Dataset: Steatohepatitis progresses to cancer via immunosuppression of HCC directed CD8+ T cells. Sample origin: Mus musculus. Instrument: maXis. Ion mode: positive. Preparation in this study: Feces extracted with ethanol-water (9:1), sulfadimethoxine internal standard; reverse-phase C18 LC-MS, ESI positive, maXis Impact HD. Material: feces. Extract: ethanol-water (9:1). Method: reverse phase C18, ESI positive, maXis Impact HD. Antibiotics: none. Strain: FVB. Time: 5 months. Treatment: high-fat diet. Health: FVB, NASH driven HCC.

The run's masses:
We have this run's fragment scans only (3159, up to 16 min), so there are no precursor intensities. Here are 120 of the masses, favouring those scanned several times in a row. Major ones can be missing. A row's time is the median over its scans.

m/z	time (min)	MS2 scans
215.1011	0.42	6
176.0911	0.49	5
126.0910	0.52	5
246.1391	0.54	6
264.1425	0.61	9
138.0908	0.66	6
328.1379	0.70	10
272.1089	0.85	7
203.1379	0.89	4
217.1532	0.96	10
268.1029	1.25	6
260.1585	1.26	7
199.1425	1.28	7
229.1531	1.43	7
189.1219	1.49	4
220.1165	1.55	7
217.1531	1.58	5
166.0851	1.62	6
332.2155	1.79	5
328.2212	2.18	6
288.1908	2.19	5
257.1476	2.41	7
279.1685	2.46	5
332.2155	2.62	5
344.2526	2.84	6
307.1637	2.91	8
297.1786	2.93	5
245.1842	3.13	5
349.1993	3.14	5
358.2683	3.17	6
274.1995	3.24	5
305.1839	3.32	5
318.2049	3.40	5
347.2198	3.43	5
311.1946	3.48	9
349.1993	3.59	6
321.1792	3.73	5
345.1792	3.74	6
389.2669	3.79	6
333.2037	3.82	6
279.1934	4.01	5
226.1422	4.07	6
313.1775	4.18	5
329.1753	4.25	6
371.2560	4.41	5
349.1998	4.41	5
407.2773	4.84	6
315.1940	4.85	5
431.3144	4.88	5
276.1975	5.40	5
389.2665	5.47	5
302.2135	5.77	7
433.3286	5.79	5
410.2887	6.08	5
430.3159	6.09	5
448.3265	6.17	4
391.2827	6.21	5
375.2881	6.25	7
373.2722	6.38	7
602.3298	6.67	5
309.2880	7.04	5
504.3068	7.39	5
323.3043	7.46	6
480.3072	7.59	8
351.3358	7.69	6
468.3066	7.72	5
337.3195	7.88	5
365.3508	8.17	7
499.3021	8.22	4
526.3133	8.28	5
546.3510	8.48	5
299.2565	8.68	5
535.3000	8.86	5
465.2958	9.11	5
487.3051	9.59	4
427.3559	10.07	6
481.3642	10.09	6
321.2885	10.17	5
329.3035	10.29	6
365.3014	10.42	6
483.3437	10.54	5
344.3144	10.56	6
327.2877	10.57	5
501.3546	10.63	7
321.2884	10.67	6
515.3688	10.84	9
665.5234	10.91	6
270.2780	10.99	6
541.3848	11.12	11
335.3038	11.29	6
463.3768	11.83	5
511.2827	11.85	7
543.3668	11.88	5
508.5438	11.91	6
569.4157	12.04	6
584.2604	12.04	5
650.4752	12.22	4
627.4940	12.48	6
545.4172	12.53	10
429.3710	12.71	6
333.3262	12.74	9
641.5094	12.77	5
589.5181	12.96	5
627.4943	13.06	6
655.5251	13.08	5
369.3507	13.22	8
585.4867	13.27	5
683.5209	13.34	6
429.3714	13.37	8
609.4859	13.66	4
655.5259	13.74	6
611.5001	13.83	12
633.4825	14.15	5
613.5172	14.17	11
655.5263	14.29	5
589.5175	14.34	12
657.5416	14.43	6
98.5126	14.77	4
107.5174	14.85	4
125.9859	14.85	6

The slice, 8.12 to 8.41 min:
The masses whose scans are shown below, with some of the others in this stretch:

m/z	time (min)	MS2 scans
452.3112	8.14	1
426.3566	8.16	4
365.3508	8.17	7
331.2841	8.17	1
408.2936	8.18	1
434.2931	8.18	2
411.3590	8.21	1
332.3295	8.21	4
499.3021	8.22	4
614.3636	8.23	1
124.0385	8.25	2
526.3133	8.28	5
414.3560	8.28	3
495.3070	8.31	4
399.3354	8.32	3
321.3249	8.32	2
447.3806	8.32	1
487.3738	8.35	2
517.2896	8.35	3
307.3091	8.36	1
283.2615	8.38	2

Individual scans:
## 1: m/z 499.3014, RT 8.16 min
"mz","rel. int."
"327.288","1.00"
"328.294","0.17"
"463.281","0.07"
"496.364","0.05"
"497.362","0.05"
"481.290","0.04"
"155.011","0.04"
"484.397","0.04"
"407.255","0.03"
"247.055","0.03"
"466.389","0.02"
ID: Tentatively the lipid LPG 17:0 (C23H47O9P, [M+H]+). (p = 0.92).
Annotated peaks: 327.288 C20H39O3+ | 463.281 C23H44O7P+ | 481.290 C23H46O8P+

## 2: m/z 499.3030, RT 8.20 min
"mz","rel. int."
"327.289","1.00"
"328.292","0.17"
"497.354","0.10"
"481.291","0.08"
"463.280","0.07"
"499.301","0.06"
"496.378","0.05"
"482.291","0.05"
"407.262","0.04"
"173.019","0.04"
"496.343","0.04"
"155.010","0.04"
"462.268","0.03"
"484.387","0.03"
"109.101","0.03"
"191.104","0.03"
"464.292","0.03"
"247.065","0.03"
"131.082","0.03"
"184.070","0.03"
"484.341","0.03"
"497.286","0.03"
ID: Tentatively the lipid LPG 17:0 (C23H47O9P, [M+H]+). A better scan would help confirm this. (p = 0.69).
Annotated peaks: 173.019 C3H10O6P+ | 327.289 C20H39O3+ | 463.280 C23H44O7P+ | 481.291 C23H46O8P+ | 499.301 C23H48O9P+ precursor

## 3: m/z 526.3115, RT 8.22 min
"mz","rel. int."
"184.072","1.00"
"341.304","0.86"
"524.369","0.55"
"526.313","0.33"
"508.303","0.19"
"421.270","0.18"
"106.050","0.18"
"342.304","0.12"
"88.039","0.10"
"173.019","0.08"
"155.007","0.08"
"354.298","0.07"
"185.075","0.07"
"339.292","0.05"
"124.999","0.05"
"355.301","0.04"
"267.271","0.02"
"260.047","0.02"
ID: Tentatively the lipid LPS 18:0 (C24H48NO9P, [M+H]+). (p = 0.56).
Annotated peaks: 88.039 C3H6NO2+ | 106.050 C3H8NO3+ | 124.999 C2H6O4P+ | 184.072 C5H15NO4P+ | 341.304 C21H41O3+ | 354.298 C21H40NO3+ | 421.270 C21H42O6P+ | 508.303 C24H47NO8P+ | 526.313 C24H49NO9P+ precursor

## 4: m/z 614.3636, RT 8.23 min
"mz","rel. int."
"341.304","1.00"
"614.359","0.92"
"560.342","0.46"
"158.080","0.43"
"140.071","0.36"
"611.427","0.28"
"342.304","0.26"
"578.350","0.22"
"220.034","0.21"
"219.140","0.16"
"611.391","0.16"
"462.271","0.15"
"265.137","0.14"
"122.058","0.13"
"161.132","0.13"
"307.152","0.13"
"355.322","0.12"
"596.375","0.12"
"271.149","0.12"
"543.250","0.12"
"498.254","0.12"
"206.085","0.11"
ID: By mass alone: 161.132 C12H17+, 140.071 C7H10NO2+. Formula: undetermined. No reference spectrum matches.

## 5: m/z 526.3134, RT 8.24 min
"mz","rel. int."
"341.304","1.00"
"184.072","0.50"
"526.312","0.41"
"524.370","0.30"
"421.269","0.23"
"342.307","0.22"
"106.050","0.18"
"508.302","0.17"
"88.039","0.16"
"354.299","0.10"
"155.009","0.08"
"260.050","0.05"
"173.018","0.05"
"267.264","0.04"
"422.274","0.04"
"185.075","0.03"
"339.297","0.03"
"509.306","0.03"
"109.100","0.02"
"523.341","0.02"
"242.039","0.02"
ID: Likely the lipid LPS 18:0 (C24H48NO9P, [M+H]+). (p = 0.77).
Annotated peaks: 88.039 C3H6NO2+ | 106.050 C3H8NO3+ | 155.009 C3H8O5P+ | 184.072 C5H15NO4P+ | 341.304 C21H41O3+ | 354.299 C21H40NO3+ | 421.269 C21H42O6P+ | 508.302 C24H47NO8P+ | 526.312 C24H49NO9P+ precursor

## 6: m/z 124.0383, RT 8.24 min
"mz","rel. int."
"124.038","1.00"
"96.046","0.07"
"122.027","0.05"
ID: Ion formula probably C6H6NO2+. A better scan would help confirm this.

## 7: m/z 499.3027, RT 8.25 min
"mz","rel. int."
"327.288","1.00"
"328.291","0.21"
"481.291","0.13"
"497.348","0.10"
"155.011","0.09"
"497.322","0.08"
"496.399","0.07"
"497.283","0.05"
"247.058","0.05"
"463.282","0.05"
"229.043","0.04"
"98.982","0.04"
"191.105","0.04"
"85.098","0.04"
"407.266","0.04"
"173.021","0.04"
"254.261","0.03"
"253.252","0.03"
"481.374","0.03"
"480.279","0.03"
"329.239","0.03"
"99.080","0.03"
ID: Tentatively the lipid LPG 17:0 (C23H47O9P, [M+H]+). (p = 0.88).
Annotated peaks: 327.288 C20H39O3+ | 463.282 C23H44O7P+ | 481.291 C23H46O8P+

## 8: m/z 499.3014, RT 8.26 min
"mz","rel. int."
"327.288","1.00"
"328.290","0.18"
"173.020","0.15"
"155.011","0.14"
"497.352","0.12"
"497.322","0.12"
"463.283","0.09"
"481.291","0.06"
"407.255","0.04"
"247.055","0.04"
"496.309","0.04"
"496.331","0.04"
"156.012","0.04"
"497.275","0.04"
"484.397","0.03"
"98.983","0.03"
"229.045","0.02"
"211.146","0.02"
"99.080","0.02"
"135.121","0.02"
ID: Tentatively the lipid LPG 17:0 (C23H47O9P, [M+H]+). (p = 0.89).
Annotated peaks: 173.020 C3H10O6P+ | 247.055 C6H16O8P+ | 327.288 C20H39O3+ | 407.255 C20H40O6P+ | 463.283 C23H44O7P+ | 481.291 C23H46O8P+

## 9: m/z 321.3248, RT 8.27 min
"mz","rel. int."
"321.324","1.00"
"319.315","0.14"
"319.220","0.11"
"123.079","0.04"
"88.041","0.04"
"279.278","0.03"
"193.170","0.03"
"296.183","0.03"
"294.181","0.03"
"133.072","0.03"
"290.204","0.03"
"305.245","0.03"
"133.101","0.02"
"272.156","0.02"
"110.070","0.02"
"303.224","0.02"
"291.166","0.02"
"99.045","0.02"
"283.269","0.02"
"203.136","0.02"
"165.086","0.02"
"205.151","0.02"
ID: Neutral losses: C3H6 to 279.278. By mass alone: 99.045 C5H7O2+. Formula: undetermined. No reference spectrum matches.

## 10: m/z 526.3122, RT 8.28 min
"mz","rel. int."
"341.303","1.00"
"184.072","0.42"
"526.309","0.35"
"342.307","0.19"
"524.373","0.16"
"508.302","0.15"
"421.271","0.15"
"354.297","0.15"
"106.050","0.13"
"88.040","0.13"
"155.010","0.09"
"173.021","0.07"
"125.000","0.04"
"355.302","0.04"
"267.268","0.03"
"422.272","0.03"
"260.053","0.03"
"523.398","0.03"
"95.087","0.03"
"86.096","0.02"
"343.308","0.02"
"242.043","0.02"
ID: Tentatively the lipid LPS 18:0 (C24H48NO9P, [M+H]+). (p = 0.55).
Annotated peaks: 88.040 C3H6NO2+ | 106.050 C3H8NO3+ | 155.010 C3H8O5P+ | 173.021 C3H10O6P+ | 184.072 C5H15NO4P+ | 341.303 C21H41O3+ | 354.297 C21H40NO3+ | 421.271 C21H42O6P+ | 508.302 C24H47NO8P+ | 526.309 C24H49NO9P+ precursor

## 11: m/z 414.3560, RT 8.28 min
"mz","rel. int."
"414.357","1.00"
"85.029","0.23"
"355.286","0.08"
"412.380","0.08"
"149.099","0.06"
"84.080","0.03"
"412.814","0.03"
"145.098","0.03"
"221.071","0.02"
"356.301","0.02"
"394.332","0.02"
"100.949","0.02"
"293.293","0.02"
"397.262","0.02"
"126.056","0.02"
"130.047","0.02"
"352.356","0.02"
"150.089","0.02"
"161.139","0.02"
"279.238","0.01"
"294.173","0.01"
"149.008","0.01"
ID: Composition C24H48NO4+; not identified further.

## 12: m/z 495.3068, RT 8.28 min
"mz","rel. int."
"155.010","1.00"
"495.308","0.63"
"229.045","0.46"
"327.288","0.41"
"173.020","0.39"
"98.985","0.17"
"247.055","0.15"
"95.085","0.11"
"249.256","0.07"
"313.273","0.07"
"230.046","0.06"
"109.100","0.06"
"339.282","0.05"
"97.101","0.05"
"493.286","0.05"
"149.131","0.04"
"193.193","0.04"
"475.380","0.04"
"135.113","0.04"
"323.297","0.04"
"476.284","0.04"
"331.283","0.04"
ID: Likely the lipid LPG O-18:2 (C24H47O8P, [M+H]+). (p = 0.72).
Annotated peaks: 95.085 C7H11+ | 97.101 C7H13+ | 98.985 H4O4P+ | 109.100 C8H13+ | 149.131 C11H17+ | 155.010 C3H8O5P+ | 173.020 C3H10O6P+ | 193.193 C14H25+ | 229.045 C6H14O7P+ | 249.256 C18H33+ | 313.273 C19H37O3+ | 327.288 C20H39O3+ | 495.308 C24H48O8P+ precursor

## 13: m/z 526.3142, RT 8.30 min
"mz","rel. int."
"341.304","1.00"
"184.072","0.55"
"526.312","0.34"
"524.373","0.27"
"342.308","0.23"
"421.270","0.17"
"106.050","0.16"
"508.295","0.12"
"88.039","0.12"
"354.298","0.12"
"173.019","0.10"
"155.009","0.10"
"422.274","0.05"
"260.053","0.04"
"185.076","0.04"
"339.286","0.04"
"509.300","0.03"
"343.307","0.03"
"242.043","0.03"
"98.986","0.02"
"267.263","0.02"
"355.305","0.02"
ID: Tentatively the lipid LPS 18:0 (C24H48NO9P, [M+H]+). (p = 0.56).
Annotated peaks: 88.039 C3H6NO2+ | 106.050 C3H8NO3+ | 155.009 C3H8O5P+ | 173.019 C3H10O6P+ | 184.072 C5H15NO4P+ | 341.304 C21H41O3+ | 354.298 C21H40NO3+ | 421.270 C21H42O6P+ | 526.312 C24H49NO9P+ precursor

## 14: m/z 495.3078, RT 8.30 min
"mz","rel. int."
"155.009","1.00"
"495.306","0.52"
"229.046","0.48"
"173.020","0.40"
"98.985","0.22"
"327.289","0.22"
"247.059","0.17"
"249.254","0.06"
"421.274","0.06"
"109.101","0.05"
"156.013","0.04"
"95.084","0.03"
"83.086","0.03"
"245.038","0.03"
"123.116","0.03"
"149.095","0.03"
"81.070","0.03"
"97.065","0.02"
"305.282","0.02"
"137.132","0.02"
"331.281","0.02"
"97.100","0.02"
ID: Likely the lipid LPG O-18:2 (C24H47O8P, [M+H]+). (p = 0.74).
Annotated peaks: 98.985 H4O4P+ | 109.101 C8H13+ | 155.009 C3H8O5P+ | 173.020 C3H10O6P+ | 229.046 C6H14O7P+ | 327.289 C20H39O3+ | 495.306 C24H48O8P+ precursor

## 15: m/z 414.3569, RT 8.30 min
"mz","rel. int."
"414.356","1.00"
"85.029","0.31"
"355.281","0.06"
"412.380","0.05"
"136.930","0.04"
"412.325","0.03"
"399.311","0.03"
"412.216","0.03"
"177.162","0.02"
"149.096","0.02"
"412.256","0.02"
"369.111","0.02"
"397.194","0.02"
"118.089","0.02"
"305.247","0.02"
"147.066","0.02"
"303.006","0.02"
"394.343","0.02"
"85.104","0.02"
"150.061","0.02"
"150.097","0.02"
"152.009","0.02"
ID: Ion formula probably C24H48NO4+. (p = 0.83).
Annotated peaks: 85.029 C4H5O2+ | 147.066 C6H11O4+ | 149.096 C10H13O+ | 177.162 C13H21+ | 355.281 C21H39O4+ | 414.356 C24H48NO4+ precursor

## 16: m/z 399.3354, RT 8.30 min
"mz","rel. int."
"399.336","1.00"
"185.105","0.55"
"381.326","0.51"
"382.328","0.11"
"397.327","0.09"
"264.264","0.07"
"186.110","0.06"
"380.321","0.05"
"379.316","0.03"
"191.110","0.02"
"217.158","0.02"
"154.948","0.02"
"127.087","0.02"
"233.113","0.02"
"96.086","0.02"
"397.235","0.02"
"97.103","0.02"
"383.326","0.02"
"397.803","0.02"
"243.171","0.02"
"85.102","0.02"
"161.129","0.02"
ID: Neutral losses: H2O to 381.326. Tentative formulas, best first: C26H43N2O+, score 0.90. The first would be C26H42N2O as [M+H]+. If C26H43N2O+: fragment formulas: 381.326 C26H41N2+, 217.158 C15H21O+, 185.105 C12H13N2+. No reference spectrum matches.

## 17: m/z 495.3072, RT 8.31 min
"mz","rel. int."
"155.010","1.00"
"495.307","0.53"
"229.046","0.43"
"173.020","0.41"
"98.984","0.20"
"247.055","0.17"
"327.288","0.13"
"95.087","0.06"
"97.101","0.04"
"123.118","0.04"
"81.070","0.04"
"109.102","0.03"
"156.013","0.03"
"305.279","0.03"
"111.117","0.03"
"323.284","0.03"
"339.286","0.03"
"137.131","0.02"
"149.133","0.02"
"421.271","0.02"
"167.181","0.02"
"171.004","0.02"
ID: Likely the lipid LPG O-18:2 (C24H47O8P, [M+H]+). (p = 0.74).
Annotated peaks: 97.101 C7H13+ | 98.984 H4O4P+ | 155.010 C3H8O5P+ | 173.020 C3H10O6P+ | 229.046 C6H14O7P+ | 327.288 C20H39O3+ | 495.307 C24H48O8P+ precursor

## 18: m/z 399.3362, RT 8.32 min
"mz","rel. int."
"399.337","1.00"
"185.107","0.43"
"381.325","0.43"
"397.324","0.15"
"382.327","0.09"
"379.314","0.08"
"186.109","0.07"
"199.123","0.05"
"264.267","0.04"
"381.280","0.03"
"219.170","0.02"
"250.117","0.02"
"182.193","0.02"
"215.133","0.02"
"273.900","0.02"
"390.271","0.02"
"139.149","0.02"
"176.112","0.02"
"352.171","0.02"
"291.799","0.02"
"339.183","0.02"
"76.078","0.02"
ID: Neutral losses: H2O to 381.325. Tentative formulas, best first: C24H48O2P+, score 0.21. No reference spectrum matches.

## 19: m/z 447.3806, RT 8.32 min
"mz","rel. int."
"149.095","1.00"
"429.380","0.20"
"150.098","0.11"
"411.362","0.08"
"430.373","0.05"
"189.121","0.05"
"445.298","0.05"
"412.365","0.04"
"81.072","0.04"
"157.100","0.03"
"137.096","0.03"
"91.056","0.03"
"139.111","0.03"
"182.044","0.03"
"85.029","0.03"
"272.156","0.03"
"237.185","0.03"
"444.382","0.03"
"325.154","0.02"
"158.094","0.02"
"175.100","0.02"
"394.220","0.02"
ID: Ion formula probably C29H51O3+. (p = 0.87).
Chance of each structure for C29H50O3 [M+H]+: Tocopherylquinone, CC1=C(C)C(=O)C(CCC(C)(O)CCCC(C)CCCC(C)CCCC(C)C)=C(C)C1=O 0.24 | other 0.76
Annotated peaks: 149.095 C10H13O+ | 411.362 C29H47O+

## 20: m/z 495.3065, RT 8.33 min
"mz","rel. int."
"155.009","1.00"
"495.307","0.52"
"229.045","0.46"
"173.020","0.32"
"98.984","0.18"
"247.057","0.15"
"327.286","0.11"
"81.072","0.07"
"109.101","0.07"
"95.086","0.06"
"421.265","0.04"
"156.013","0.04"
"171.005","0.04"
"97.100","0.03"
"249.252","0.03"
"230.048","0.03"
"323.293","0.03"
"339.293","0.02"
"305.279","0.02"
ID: Likely the lipid LPG O-18:2 (C24H47O8P, [M+H]+). (p = 0.75).
Annotated peaks: 95.086 C7H11+ | 98.984 H4O4P+ | 109.101 C8H13+ | 155.009 C3H8O5P+ | 173.020 C3H10O6P+ | 229.045 C6H14O7P+ | 247.057 C6H16O8P+ | 327.286 C20H39O3+ | 495.307 C24H48O8P+ precursor

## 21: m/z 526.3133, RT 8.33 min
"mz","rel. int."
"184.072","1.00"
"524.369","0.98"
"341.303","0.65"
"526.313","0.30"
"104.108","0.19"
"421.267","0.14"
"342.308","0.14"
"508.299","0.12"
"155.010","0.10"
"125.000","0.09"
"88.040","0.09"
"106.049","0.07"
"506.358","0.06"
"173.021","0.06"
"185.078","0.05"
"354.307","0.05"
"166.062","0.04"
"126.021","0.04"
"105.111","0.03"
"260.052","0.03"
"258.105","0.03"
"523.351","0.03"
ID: Tentatively the lipid LPS 18:0 (C24H48NO9P, [M+H]+). (p = 0.57).
Annotated peaks: 104.108 C5H14NO+ | 106.049 C3H8NO3+ | 125.000 C2H6O4P+ | 155.010 C3H8O5P+ | 166.062 C5H13NO3P+ | 184.072 C5H15NO4P+ | 341.303 C21H41O3+ | 421.267 C21H42O6P+ | 508.299 C24H47NO8P+ | 526.313 C24H49NO9P+ precursor

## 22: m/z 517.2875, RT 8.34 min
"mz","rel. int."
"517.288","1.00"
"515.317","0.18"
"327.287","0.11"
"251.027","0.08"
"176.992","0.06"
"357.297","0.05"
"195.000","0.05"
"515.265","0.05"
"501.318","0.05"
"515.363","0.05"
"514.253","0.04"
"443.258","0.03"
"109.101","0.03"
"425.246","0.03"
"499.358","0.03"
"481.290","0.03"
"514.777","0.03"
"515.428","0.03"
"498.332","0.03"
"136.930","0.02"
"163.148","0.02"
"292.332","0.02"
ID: Comes out with scan 12, and the two masses fit one molecule, C24H47O8P, as [M+H]+ there and [M+Na]+ here. That would make the ion C24H47NaO8P+.

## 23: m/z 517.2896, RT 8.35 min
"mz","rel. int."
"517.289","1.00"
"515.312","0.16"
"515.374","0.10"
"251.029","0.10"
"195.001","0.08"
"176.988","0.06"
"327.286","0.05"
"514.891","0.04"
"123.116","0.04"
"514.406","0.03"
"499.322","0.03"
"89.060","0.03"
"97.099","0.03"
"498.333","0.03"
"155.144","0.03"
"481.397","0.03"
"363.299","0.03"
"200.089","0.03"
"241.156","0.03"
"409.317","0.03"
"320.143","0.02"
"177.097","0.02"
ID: Appears at about the same time as scan 12, and together they fit one molecule, C24H47O8P, as [M+H]+ there and [M+Na]+ here. That would make the ion C24H47NaO8P+.

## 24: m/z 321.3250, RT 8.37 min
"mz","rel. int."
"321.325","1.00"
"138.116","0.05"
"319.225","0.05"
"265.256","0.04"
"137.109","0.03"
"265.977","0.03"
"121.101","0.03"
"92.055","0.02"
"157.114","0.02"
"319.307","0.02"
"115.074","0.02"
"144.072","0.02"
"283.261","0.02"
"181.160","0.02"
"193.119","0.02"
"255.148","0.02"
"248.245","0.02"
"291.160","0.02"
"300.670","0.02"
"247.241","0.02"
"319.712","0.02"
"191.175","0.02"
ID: By mass alone: 121.101 C9H13+. Formula: undetermined. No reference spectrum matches.

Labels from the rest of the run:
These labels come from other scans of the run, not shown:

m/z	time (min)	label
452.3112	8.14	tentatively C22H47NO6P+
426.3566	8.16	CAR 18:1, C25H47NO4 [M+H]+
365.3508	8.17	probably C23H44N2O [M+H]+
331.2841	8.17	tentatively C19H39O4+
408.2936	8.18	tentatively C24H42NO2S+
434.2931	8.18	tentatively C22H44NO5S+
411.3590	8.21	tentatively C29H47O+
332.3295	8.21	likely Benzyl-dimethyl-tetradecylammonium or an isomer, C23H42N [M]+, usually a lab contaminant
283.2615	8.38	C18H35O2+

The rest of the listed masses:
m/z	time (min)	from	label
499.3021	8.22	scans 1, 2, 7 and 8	tentatively LPG 17:0, C23H47O9P [M+H]+
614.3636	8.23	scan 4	unassigned
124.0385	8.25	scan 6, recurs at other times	tentatively C6H6NO2+ (perhaps background, or a peak's tail)
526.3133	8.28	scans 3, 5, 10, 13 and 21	likely LPS 18:0, C24H48NO9P [M+H]+
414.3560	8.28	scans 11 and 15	probably C24H48NO4+
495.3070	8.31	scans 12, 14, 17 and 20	likely LPG O-18:2, C24H47O8P [M+H]+
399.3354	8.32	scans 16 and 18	unassigned
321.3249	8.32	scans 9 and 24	unassigned
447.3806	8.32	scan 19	tentatively C29H51O3+
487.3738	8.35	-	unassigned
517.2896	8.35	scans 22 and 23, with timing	probably [M+Na]+ of the molecule that gives 495.3070 (likely LPG O-18:2)
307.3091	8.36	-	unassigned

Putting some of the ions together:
- At 8.31 min, 2 masses probably come from one molecule, likely LPG O-18:2 (C24H47O8P): 495.3070 [M+H]+ and 517.2896 [M+Na]+.